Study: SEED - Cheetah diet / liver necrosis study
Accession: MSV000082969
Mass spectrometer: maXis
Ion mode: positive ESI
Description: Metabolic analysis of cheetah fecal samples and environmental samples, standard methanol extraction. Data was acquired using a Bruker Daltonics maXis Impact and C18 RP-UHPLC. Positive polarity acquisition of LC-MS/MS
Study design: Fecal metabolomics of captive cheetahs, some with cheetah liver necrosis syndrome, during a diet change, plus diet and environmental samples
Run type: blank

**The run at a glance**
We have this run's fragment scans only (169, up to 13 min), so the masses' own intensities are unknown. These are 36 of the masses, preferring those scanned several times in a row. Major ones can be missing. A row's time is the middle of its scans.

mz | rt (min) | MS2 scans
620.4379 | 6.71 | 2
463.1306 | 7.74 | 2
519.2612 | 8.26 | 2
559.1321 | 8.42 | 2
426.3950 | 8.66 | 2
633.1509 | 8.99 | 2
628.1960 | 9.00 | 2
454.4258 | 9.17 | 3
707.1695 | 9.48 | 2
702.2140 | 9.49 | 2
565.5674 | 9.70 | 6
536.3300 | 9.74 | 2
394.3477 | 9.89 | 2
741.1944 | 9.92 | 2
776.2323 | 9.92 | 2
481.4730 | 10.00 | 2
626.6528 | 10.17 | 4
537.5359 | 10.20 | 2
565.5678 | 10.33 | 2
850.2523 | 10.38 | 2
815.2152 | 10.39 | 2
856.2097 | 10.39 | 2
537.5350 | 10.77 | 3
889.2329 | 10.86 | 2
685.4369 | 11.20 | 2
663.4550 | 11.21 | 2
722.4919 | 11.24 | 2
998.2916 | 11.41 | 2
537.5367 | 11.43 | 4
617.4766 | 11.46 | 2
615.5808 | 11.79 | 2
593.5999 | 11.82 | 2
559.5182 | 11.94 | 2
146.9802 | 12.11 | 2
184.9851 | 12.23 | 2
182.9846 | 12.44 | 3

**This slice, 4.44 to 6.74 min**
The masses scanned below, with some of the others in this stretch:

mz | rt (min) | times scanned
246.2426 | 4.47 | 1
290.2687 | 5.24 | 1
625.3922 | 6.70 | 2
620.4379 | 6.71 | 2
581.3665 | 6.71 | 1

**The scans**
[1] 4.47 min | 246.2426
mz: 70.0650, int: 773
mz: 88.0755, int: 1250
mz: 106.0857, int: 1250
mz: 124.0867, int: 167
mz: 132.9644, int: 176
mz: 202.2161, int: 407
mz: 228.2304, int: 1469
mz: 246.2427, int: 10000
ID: Ion formula C14H32NO2+; adduct and structure open. (p = 1.00).
Annotated peaks: 246.2427 precursor; 202.2161 C12H28NO+ (loss of C2H4O)

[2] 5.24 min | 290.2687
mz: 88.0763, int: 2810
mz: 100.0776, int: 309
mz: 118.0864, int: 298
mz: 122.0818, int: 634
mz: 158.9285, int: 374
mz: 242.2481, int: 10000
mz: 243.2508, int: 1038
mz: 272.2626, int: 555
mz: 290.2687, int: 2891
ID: Ion C16H36NO3+, likely [M+H]+ of C16H35NO3; structure open. (p = 0.81). Class: Organonitrogen compounds.
Possible structures for C16H35NO3 [M+H]+ (probability): N,N-bis(2-hydroxyethyl)dodecan-1-amine oxide, CCCCCCCCCCCC[N+]([O-])(CCO)CCO (0.46); other (0.54)
Annotated peaks: 290.2687 precursor; 242.2481 C15H32NO+ (loss of CH4O2); 122.0818 C4H12NO3+ (loss of C12H24); 88.0763 C4H10NO+

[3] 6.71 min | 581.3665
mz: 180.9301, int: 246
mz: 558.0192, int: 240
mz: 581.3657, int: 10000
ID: Ion formula probably C30H54NaO9+. Another ion of the same compound would help confirm this.

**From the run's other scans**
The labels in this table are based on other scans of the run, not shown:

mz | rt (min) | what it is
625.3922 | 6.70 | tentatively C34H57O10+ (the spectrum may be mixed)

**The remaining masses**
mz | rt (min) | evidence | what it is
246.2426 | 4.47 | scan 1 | C14H32NO2+
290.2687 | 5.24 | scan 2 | probably C16H35NO3 [M+H]+
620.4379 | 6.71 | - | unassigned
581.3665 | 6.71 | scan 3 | tentatively C30H54NaO9+